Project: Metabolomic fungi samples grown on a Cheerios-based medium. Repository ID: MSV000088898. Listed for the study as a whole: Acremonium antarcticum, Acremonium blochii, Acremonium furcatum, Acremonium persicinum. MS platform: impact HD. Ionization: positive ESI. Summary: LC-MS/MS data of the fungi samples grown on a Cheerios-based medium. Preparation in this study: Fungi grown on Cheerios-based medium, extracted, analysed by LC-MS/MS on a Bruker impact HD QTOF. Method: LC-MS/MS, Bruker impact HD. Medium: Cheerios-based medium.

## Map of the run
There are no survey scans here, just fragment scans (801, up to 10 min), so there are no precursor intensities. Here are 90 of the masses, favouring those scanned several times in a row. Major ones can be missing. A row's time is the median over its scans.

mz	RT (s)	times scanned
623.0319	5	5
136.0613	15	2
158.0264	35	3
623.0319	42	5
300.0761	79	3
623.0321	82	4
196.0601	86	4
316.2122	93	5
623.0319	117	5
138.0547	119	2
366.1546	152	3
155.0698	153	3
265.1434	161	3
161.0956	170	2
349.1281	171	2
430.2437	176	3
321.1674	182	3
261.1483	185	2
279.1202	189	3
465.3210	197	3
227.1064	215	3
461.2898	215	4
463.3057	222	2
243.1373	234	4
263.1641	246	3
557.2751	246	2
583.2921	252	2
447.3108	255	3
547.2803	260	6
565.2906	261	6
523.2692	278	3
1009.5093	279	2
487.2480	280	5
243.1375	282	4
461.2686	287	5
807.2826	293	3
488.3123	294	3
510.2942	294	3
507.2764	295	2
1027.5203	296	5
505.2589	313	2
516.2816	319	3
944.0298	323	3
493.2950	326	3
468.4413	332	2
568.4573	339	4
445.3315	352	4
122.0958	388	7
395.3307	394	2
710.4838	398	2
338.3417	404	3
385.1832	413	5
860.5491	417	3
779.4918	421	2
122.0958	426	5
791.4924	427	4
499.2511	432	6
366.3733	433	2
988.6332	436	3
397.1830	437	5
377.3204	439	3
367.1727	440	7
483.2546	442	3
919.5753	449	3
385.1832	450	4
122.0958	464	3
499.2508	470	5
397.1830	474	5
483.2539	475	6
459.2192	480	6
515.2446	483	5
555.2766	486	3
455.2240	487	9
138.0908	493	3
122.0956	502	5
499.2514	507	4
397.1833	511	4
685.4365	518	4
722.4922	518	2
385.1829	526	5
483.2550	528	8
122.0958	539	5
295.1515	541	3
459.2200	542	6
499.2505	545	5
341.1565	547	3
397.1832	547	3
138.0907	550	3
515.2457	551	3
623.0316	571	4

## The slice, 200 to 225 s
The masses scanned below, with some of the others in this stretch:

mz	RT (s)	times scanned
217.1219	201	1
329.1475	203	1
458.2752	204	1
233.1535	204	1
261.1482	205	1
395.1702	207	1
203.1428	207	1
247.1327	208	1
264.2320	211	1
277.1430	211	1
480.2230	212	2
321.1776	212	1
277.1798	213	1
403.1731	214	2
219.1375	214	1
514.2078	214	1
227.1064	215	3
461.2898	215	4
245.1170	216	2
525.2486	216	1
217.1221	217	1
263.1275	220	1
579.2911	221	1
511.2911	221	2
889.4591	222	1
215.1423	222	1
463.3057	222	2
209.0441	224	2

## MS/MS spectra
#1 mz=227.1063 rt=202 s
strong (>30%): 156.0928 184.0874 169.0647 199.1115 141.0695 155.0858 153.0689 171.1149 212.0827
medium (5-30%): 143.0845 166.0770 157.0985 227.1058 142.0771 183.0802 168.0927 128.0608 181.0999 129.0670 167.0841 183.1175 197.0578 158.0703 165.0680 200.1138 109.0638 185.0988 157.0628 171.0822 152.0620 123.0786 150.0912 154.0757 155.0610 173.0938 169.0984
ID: The ion is C15H15O2+. Confidence 1.00.
Fragment ions:
  m/z 227.1058 C15H15O2+ precursor
  m/z 199.1115 C14H15O+ (CO lost)
  m/z 197.0578 C13H9O2+ (C2H6 lost)
  m/z 183.1175 C14H15+ (CO2 lost)
  m/z 183.0802 C13H11O+ (C2H4O lost)
  m/z 181.0999 C14H13+ (CH2O2 lost)
  m/z 169.0647 C12H9O+ (C3H6O lost)
  m/z 167.0841 C13H11+ (C2H4O2 lost)
  m/z 155.0858 C12H11+ (C3H4O2 lost)
  m/z 153.0689 C12H9+ (C3H6O2 lost)
  m/z 143.0845 C11H11+ (C4H4O2 lost)
  m/z 141.0695 C11H9+ (C4H6O2 lost)
  m/z 109.0638 C7H9O+

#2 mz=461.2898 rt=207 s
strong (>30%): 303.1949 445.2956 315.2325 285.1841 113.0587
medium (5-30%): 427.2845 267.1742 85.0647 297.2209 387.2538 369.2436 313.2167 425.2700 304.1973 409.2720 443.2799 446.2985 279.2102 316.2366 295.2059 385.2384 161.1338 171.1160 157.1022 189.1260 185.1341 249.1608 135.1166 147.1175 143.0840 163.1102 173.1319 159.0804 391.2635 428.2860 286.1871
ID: Ion C27H41O6+, likely [M+H]+ of C27H40O6; structure open. Confidence 0.84.
Candidates for C27H40O6 [M+H]+, with the chance of each:
  44% CC1COC2(OC3CC4C5CC(=O)C6CC(O)C(O)CC6(C)C5CCC4(C)C3C2C)C(=O)C1
  56% none of these
Fragment ions:
  m/z 443.2799 C27H39O5+ (H2O lost)
  m/z 425.2700 C27H37O4+ (2 H2O lost)
  m/z 387.2538 C24H35O4+ (C3H6O2 lost)
  m/z 385.2384 C24H33O4+ (C3H8O2 lost)
  m/z 369.2436 C24H33O3+ (C3H8O3 lost)
  m/z 315.2325 C21H31O2+
  m/z 313.2167 C21H29O2+
  m/z 303.1949 C19H27O3+
  m/z 297.2209 C21H29O+
  m/z 295.2059 C21H27O+
  m/z 285.1841 C19H25O2+
  m/z 279.2102 C21H27+
  m/z 267.1742 C19H23O+
  m/z 189.1260 C13H17O+
  m/z 171.1160 C13H15+
  m/z 163.1102 C11H15O+
  m/z 159.0804 C11H11O+
  m/z 147.1175 C11H15+
  m/z 143.0840 C11H11+
  m/z 135.1166 C10H15+
  m/z 113.0587 C6H9O2+
  m/z 85.0647 C5H9O+

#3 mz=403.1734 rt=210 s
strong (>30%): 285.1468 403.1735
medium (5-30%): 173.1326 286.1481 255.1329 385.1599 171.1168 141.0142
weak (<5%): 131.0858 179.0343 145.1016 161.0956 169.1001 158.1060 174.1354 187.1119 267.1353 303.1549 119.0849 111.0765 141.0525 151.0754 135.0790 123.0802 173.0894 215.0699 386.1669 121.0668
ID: Tentative composition C20H28NaO7+. Confidence 0.68.
Fragment ions:
  m/z 403.1735 C20H28NaO7+ precursor
  m/z 385.1599 C20H26NaO6+ (H2O lost)
  m/z 255.1329 C15H20NaO2+
  m/z 179.0343 C9H7O4+
  m/z 171.1168 C13H15+
  m/z 141.0142 C4H6NaO4+
  m/z 131.0858 C10H11+

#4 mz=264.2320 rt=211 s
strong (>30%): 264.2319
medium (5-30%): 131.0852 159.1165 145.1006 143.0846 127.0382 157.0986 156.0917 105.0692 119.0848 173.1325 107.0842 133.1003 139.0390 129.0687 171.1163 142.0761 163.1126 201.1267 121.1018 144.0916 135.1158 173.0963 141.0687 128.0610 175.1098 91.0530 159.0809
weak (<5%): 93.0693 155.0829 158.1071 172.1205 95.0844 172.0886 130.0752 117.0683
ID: Tentative composition C17H30NO+.

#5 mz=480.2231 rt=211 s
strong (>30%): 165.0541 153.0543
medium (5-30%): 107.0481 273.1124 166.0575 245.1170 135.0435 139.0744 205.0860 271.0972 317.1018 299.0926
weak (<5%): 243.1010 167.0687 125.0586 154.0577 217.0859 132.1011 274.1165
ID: Tentative composition C24H34NO9+. Confidence 0.86.
Fragment ions:
  m/z 317.1018 C17H17O6+
  m/z 273.1124 C16H17O4+
  m/z 271.0972 C16H15O4+
  m/z 245.1170 C15H17O3+
  m/z 243.1010 C15H15O3+
  m/z 205.0860 C12H13O3+
  m/z 165.0541 C9H9O3+
  m/z 153.0543 C8H9O3+
  m/z 139.0744 C8H11O2+
  m/z 135.0435 C8H7O2+
  m/z 107.0481 C7H7O+

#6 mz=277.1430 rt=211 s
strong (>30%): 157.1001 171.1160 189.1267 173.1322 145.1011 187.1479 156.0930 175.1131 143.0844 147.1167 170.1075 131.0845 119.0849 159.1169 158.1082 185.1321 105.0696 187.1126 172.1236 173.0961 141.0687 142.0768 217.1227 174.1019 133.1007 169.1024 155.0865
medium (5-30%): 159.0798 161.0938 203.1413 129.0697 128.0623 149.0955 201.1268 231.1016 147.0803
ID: The ion is C16H21O4+. Confidence 0.98.
Fragment ions:
  m/z 231.1016 C14H15O3+ (C2H6O lost)
  m/z 217.1227 C14H17O2+ (C2H4O2 lost)
  m/z 203.1413 C14H19O+ (C2H2O3 lost)
  m/z 201.1268 C14H17O+ (C2H4O3 lost)
  m/z 189.1267 C13H17O+ (C3H4O3 lost)
  m/z 187.1479 C14H19+ (C2H2O4 lost)
  m/z 187.1126 C13H15O+ (C3H6O3 lost)
  m/z 185.1321 C14H17+ (C2H4O4 lost)
  m/z 173.0961 C12H13O+
  m/z 171.1160 C13H15+
  m/z 159.1169 C12H15+
  m/z 159.0798 C11H11O+
  m/z 157.1001 C12H13+
  m/z 155.0865 C12H11+
  m/z 149.0955 C10H13O+
  m/z 147.1167 C11H15+
  m/z 147.0803 C10H11O+
  m/z 145.1011 C11H13+
  m/z 143.0844 C11H11+
  m/z 141.0687 C11H9+
  m/z 133.1007 C10H13+
  m/z 131.0845 C10H11+
  m/z 129.0697 C10H9+
  m/z 119.0849 C9H11+
  m/z 105.0696 C8H9+

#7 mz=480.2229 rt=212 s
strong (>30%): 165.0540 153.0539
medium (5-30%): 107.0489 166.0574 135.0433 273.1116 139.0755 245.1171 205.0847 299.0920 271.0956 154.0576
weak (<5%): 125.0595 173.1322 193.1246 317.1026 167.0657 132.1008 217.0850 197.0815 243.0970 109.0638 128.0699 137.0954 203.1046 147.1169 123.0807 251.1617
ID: Tentative composition C24H34NO9+. Confidence 0.86.
Fragment ions:
  m/z 317.1026 C17H17O6+
  m/z 273.1116 C16H17O4+
  m/z 271.0956 C16H15O4+
  m/z 245.1171 C15H17O3+
  m/z 205.0847 C12H13O3+
  m/z 165.0540 C9H9O3+
  m/z 153.0539 C8H9O3+
  m/z 139.0755 C8H11O2+
  m/z 135.0433 C8H7O2+
  m/z 125.0595 C7H9O2+
  m/z 107.0489 C7H7O+

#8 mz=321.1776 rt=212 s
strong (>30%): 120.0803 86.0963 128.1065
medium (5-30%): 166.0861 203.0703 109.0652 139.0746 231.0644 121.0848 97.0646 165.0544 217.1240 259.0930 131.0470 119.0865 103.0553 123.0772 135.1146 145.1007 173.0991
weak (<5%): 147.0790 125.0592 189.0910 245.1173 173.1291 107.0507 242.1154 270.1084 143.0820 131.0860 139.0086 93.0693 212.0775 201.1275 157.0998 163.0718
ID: Fragments with one fitting formula: 120.0803 C8H10N+, 119.0865 C9H11+, 103.0553 C8H7+, 86.0963 C5H12N+. Commonly read as 120.0803 (phenylalanine immonium), 86.0963 (leucine or isoleucine immonium), though other structures fit. No confident formula. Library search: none.

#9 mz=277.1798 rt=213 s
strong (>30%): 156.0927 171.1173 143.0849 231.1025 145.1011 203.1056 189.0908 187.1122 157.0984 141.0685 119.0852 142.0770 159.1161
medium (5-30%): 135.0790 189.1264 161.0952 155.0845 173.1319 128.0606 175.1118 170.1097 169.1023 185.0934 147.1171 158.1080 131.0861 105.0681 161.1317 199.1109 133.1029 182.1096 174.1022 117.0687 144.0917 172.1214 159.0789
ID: The ion is C17H25O3+. Confidence 1.00.
Fragment ions:
  m/z 203.1056 C13H15O2+ (C4H10O lost)
  m/z 199.1109 C14H15O+
  m/z 189.1264 C13H17O+ (C4H8O2 lost)
  m/z 189.0908 C12H13O2+ (C5H12O lost)
  m/z 187.1122 C13H15O+ (C4H10O2 lost)
  m/z 175.1118 C12H15O+
  m/z 171.1173 C13H15+
  m/z 161.1317 C12H17+
  m/z 161.0952 C11H13O+
  m/z 159.1161 C12H15+
  m/z 159.0789 C11H11O+
  m/z 147.1171 C11H15+
  m/z 145.1011 C11H13+
  m/z 143.0849 C11H11+
  m/z 141.0685 C11H9+
  m/z 135.0790 C9H11O+
  m/z 131.0861 C10H11+
  m/z 119.0852 C9H11+
  m/z 117.0687 C9H9+

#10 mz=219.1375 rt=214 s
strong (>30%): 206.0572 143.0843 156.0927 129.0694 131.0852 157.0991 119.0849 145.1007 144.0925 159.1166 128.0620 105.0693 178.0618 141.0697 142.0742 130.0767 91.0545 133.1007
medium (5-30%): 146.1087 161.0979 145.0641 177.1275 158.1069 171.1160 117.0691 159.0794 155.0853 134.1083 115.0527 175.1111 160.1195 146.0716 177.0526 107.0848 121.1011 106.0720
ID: The ion is C14H19O2+. Confidence 0.99.
Fragment ions:
  m/z 177.1275 C12H17O+ (C2H2O lost)
  m/z 175.1111 C12H15O+ (C2H4O lost)
  m/z 171.1160 C13H15+ (CH4O2 lost)
  m/z 159.1166 C12H15+ (C2H4O2 lost)
  m/z 159.0794 C11H11O+ (C3H8O lost)
  m/z 155.0853 C12H11+
  m/z 145.1007 C11H13+ (C3H6O2 lost)
  m/z 145.0641 C10H9O+ (C4H10O lost)
  m/z 143.0843 C11H11+ (C3H8O2 lost)
  m/z 141.0697 C11H9+
  m/z 133.1007 C10H13+ (C4H6O2 lost)
  m/z 131.0852 C10H11+ (C4H8O2 lost)
  m/z 129.0694 C10H9+ (C4H10O2 lost)
  m/z 121.1011 C9H13+ (C5H6O2 lost)
  m/z 119.0849 C9H11+
  m/z 117.0691 C9H9+
  m/z 115.0527 C9H7+
  m/z 107.0848 C8H11+
  m/z 105.0693 C8H9+
  m/z 91.0545 C7H7+

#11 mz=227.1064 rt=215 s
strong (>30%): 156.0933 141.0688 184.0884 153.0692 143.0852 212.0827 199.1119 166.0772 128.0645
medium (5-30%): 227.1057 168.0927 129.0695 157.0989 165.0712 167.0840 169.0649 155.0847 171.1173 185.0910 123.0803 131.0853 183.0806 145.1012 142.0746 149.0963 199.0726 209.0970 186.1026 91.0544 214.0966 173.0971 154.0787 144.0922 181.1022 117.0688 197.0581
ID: The ion is C15H15O2+. Confidence 1.00.
Fragment ions:
  m/z 227.1057 C15H15O2+ precursor
  m/z 209.0970 C15H13O+ (H2O lost)
  m/z 199.1119 C14H15O+ (CO lost)
  m/z 197.0581 C13H9O2+ (C2H6 lost)
  m/z 183.0806 C13H11O+ (C2H4O lost)
  m/z 181.1022 C14H13+ (CH2O2 lost)
  m/z 173.0971 C12H13O+ (C3H2O lost)
  m/z 171.1173 C13H15+ (C2O2 lost)
  m/z 169.0649 C12H9O+ (C3H6O lost)
  m/z 167.0840 C13H11+ (C2H4O2 lost)
  m/z 155.0847 C12H11+ (C3H4O2 lost)
  m/z 153.0692 C12H9+ (C3H6O2 lost)
  m/z 145.1012 C11H13+ (C4H2O2 lost)
  m/z 143.0852 C11H11+ (C4H4O2 lost)
  m/z 141.0688 C11H9+ (C4H6O2 lost)
  m/z 131.0853 C10H11+ (C5H4O2 lost)
  m/z 129.0695 C10H9+ (C5H6O2 lost)
  m/z 117.0688 C9H9+
  m/z 91.0544 C7H7+

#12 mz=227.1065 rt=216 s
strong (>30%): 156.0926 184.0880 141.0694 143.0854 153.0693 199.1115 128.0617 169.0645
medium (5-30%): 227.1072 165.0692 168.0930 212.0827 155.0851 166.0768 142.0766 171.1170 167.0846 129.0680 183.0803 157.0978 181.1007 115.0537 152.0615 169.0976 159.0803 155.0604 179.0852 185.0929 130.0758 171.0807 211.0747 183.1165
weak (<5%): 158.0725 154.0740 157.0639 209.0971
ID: The ion is C15H15O2+. Confidence 1.00.
Fragment ions:
  m/z 227.1072 C15H15O2+ precursor
  m/z 211.0747 C14H11O2+ (CH4 lost)
  m/z 209.0971 C15H13O+ (H2O lost)
  m/z 199.1115 C14H15O+ (CO lost)
  m/z 183.1165 C14H15+ (CO2 lost)
  m/z 183.0803 C13H11O+ (C2H4O lost)
  m/z 181.1007 C14H13+ (CH2O2 lost)
  m/z 179.0852 C14H11+ (CH4O2 lost)
  m/z 171.1170 C13H15+ (C2O2 lost)
  m/z 171.0807 C12H11O+ (C3H4O lost)
  m/z 169.0645 C12H9O+ (C3H6O lost)
  m/z 167.0846 C13H11+ (C2H4O2 lost)
  m/z 165.0692 C13H9+ (C2H6O2 lost)
  m/z 159.0803 C11H11O+ (C4H4O lost)
  m/z 157.0639 C11H9O+ (C4H6O lost)
  m/z 155.0851 C12H11+ (C3H4O2 lost)
  m/z 153.0693 C12H9+ (C3H6O2 lost)
  m/z 143.0854 C11H11+ (C4H4O2 lost)
  m/z 141.0694 C11H9+ (C4H6O2 lost)
  m/z 115.0537 C9H7+

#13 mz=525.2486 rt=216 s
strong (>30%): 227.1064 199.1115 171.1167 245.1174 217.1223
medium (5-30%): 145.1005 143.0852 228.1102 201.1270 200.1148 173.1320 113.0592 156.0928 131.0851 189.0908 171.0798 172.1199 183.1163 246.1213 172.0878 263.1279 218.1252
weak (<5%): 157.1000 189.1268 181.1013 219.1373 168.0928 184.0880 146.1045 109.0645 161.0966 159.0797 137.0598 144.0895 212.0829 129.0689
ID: Tentative composition C30H37O8+. Confidence 0.79.
Fragment ions:
  m/z 263.1279 C15H19O4+
  m/z 245.1174 C15H17O3+
  m/z 227.1064 C15H15O2+
  m/z 219.1373 C14H19O2+
  m/z 217.1223 C14H17O2+
  m/z 201.1270 C14H17O+
  m/z 199.1115 C14H15O+
  m/z 189.1268 C13H17O+
  m/z 189.0908 C12H13O2+
  m/z 183.1163 C14H15+
  m/z 181.1013 C14H13+
  m/z 171.1167 C13H15+
  m/z 171.0798 C12H11O+
  m/z 157.1000 C12H13+
  m/z 145.1005 C11H13+
  m/z 143.0852 C11H11+
  m/z 131.0851 C10H11+
  m/z 113.0592 C6H9O2+

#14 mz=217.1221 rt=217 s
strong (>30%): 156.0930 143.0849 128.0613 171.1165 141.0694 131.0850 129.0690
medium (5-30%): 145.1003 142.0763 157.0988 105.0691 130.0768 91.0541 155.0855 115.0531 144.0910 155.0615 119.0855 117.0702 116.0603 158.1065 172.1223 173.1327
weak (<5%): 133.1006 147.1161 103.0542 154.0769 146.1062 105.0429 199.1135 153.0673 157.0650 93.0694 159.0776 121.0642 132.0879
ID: The ion is C14H17O2+. Confidence 1.00.
Fragment ions:
  m/z 171.1165 C13H15+ (CH2O2 lost)
  m/z 155.0855 C12H11+ (C2H6O2 lost)
  m/z 147.1161 C11H15+ (C3H2O2 lost)
  m/z 145.1003 C11H13+ (C3H4O2 lost)
  m/z 143.0849 C11H11+ (C3H6O2 lost)
  m/z 141.0694 C11H9+ (C3H8O2 lost)
  m/z 133.1006 C10H13+ (C4H4O2 lost)
  m/z 131.0850 C10H11+ (C4H6O2 lost)
  m/z 129.0690 C10H9+ (C4H8O2 lost)
  m/z 119.0855 C9H11+ (C5H6O2 lost)
  m/z 117.0702 C9H9+
  m/z 115.0531 C9H7+
  m/z 105.0691 C8H9+
  m/z 91.0541 C7H7+

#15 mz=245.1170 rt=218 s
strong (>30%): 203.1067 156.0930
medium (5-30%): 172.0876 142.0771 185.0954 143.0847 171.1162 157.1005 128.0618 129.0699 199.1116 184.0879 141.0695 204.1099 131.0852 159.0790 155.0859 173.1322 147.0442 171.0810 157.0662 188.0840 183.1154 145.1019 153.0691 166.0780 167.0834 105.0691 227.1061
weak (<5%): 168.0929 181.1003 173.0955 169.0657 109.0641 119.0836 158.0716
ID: The ion is C15H17O3+. Confidence 1.00.
Fragment ions:
  m/z 227.1061 C15H15O2+ (H2O lost)
  m/z 203.1067 C13H15O2+ (C2H2O lost)
  m/z 199.1116 C14H15O+ (CH2O2 lost)
  m/z 185.0954 C13H13O+ (C2H4O2 lost)
  m/z 183.1154 C14H15+ (CH2O3 lost)
  m/z 181.1003 C14H13+ (CH2O2 + H2O lost)
  m/z 173.0955 C12H13O+ (C3H4O2 lost)
  m/z 171.1162 C13H15+ (C2H2O3 lost)
  m/z 171.0810 C12H11O+ (C3H6O2 lost)
  m/z 169.0657 C12H9O+ (C3H8O2 lost)
  m/z 159.0790 C11H11O+ (C4H6O2 lost)
  m/z 157.1005 C12H13+ (C3H4O3 lost)
  m/z 155.0859 C12H11+ (C3H6O3 lost)
  m/z 153.0691 C12H9+ (C3H8O3 lost)
  m/z 147.0442 C9H7O2+ (C6H10O lost)
  m/z 145.1019 C11H13+
  m/z 143.0847 C11H11+
  m/z 141.0695 C11H9+
  m/z 131.0852 C10H11+
  m/z 129.0699 C10H9+
  m/z 109.0641 C7H9O+
  m/z 105.0691 C8H9+

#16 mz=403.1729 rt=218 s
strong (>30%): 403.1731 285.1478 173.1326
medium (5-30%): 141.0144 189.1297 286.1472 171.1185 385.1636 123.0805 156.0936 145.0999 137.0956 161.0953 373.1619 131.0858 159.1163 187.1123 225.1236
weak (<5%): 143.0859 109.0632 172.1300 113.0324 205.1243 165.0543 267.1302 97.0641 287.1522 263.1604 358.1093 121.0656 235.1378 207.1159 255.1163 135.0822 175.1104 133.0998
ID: Tentative composition C20H28NaO7+. Confidence 0.81.
Fragment ions:
  m/z 403.1731 C20H28NaO7+ precursor
  m/z 385.1636 C20H26NaO6+ (H2O lost)
  m/z 373.1619 C19H26NaO6+ (CH2O lost)
  m/z 263.1604 C14H24NaO3+
  m/z 225.1236 C14H18NaO+
  m/z 187.1123 C13H15O+
  m/z 165.0543 C9H9O3+
  m/z 161.0953 C11H13O+
  m/z 159.1163 C12H15+
  m/z 145.0999 C11H13+
  m/z 143.0859 C11H11+
  m/z 141.0144 C4H6NaO4+
  m/z 137.0956 C9H13O+
  m/z 131.0858 C10H11+
  m/z 97.0641 C6H9O+

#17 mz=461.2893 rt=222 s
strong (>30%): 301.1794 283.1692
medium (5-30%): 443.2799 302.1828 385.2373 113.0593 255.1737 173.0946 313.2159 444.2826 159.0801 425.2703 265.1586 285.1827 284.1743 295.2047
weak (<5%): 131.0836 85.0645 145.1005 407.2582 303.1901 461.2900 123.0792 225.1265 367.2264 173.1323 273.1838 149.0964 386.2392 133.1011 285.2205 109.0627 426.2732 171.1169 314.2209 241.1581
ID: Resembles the [M+H-H2O]+ spectrum of Cyasterone (CC1OC(=O)C(C)C1CC(O)C(C)(O)C1CCC2(O)C3=CC(=O)C4CC(O)C(O)CC4(C)C3CCC12C, m/z 503.3003); the precursor differs by -C2H2O. Ion formula C27H41O6+. The scaffold is a hypothesis.
Fragment ions:
  m/z 461.2900 C27H41O6+ precursor
  m/z 443.2799 C27H39O5+ (H2O lost)
  m/z 425.2703 C27H37O4+ (2 H2O lost)
  m/z 407.2582 C27H35O3+ (3 H2O lost)
  m/z 367.2264 C24H31O3+
  m/z 301.1794 C19H25O3+
  m/z 283.1692 C19H23O2+
  m/z 255.1737 C18H23O+
  m/z 241.1581 C17H21O+
  m/z 225.1265 C16H17O+
  m/z 173.0946 C12H13O+
  m/z 171.1169 C13H15+
  m/z 145.1005 C11H13+

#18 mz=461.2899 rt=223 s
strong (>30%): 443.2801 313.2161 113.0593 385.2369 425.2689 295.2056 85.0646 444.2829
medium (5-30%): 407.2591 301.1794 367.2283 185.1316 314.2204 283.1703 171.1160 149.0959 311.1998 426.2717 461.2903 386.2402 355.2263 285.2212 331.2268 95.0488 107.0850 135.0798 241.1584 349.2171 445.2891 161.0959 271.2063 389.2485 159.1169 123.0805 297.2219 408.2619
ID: Tentative composition C27H41O6+. Confidence 0.59.
Fragment ions:
  m/z 461.2903 C27H41O6+ precursor
  m/z 443.2801 C27H39O5+ (H2O lost)
  m/z 425.2689 C27H37O4+ (2 H2O lost)
  m/z 407.2591 C27H35O3+ (3 H2O lost)
  m/z 389.2485 C27H33O2+
  m/z 385.2369 C24H33O4+ (C3H8O2 lost)
  m/z 367.2283 C24H31O3+
  m/z 355.2263 C23H31O3+
  m/z 349.2171 C24H29O2+
  m/z 331.2268 C21H31O3+
  m/z 313.2161 C21H29O2+
  m/z 311.1998 C21H27O2+
  m/z 301.1794 C19H25O3+
  m/z 297.2219 C21H29O+
  m/z 295.2056 C21H27O+
  m/z 285.2212 C20H29O+
  m/z 283.1703 C19H23O2+
  m/z 271.2063 C19H27O+
  m/z 241.1584 C17H21O+
  m/z 185.1316 C14H17+
  m/z 171.1160 C13H15+
  m/z 161.0959 C11H13O+
  m/z 159.1169 C12H15+
  m/z 149.0959 C10H13O+
  m/z 135.0798 C9H11O+
  m/z 113.0593 C6H9O2+
  m/z 107.0850 C8H11+
  m/z 95.0488 C6H7O+
  m/z 85.0646 C5H9O+

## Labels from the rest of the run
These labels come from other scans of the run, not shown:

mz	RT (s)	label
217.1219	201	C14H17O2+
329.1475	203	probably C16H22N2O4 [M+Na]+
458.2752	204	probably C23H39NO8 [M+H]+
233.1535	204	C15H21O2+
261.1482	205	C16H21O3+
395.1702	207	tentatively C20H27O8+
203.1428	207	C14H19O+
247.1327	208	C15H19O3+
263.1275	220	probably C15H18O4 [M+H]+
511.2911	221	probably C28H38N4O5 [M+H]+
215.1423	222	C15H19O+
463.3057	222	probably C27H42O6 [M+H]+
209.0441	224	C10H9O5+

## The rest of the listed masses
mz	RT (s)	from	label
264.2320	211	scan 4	tentatively C17H30NO+
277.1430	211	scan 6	C16H21O4+
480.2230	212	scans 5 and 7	tentatively C24H34NO9+
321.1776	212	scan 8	not assigned
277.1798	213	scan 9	C17H25O3+
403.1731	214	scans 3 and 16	tentatively C20H28NaO7+
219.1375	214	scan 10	C14H19O2+
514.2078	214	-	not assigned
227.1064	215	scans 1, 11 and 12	C15H15O2+
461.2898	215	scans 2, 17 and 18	probably C27H40O6 [M+H]+
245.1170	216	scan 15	C15H17O3+
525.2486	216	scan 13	tentatively C30H37O8+
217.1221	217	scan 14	C14H17O2+
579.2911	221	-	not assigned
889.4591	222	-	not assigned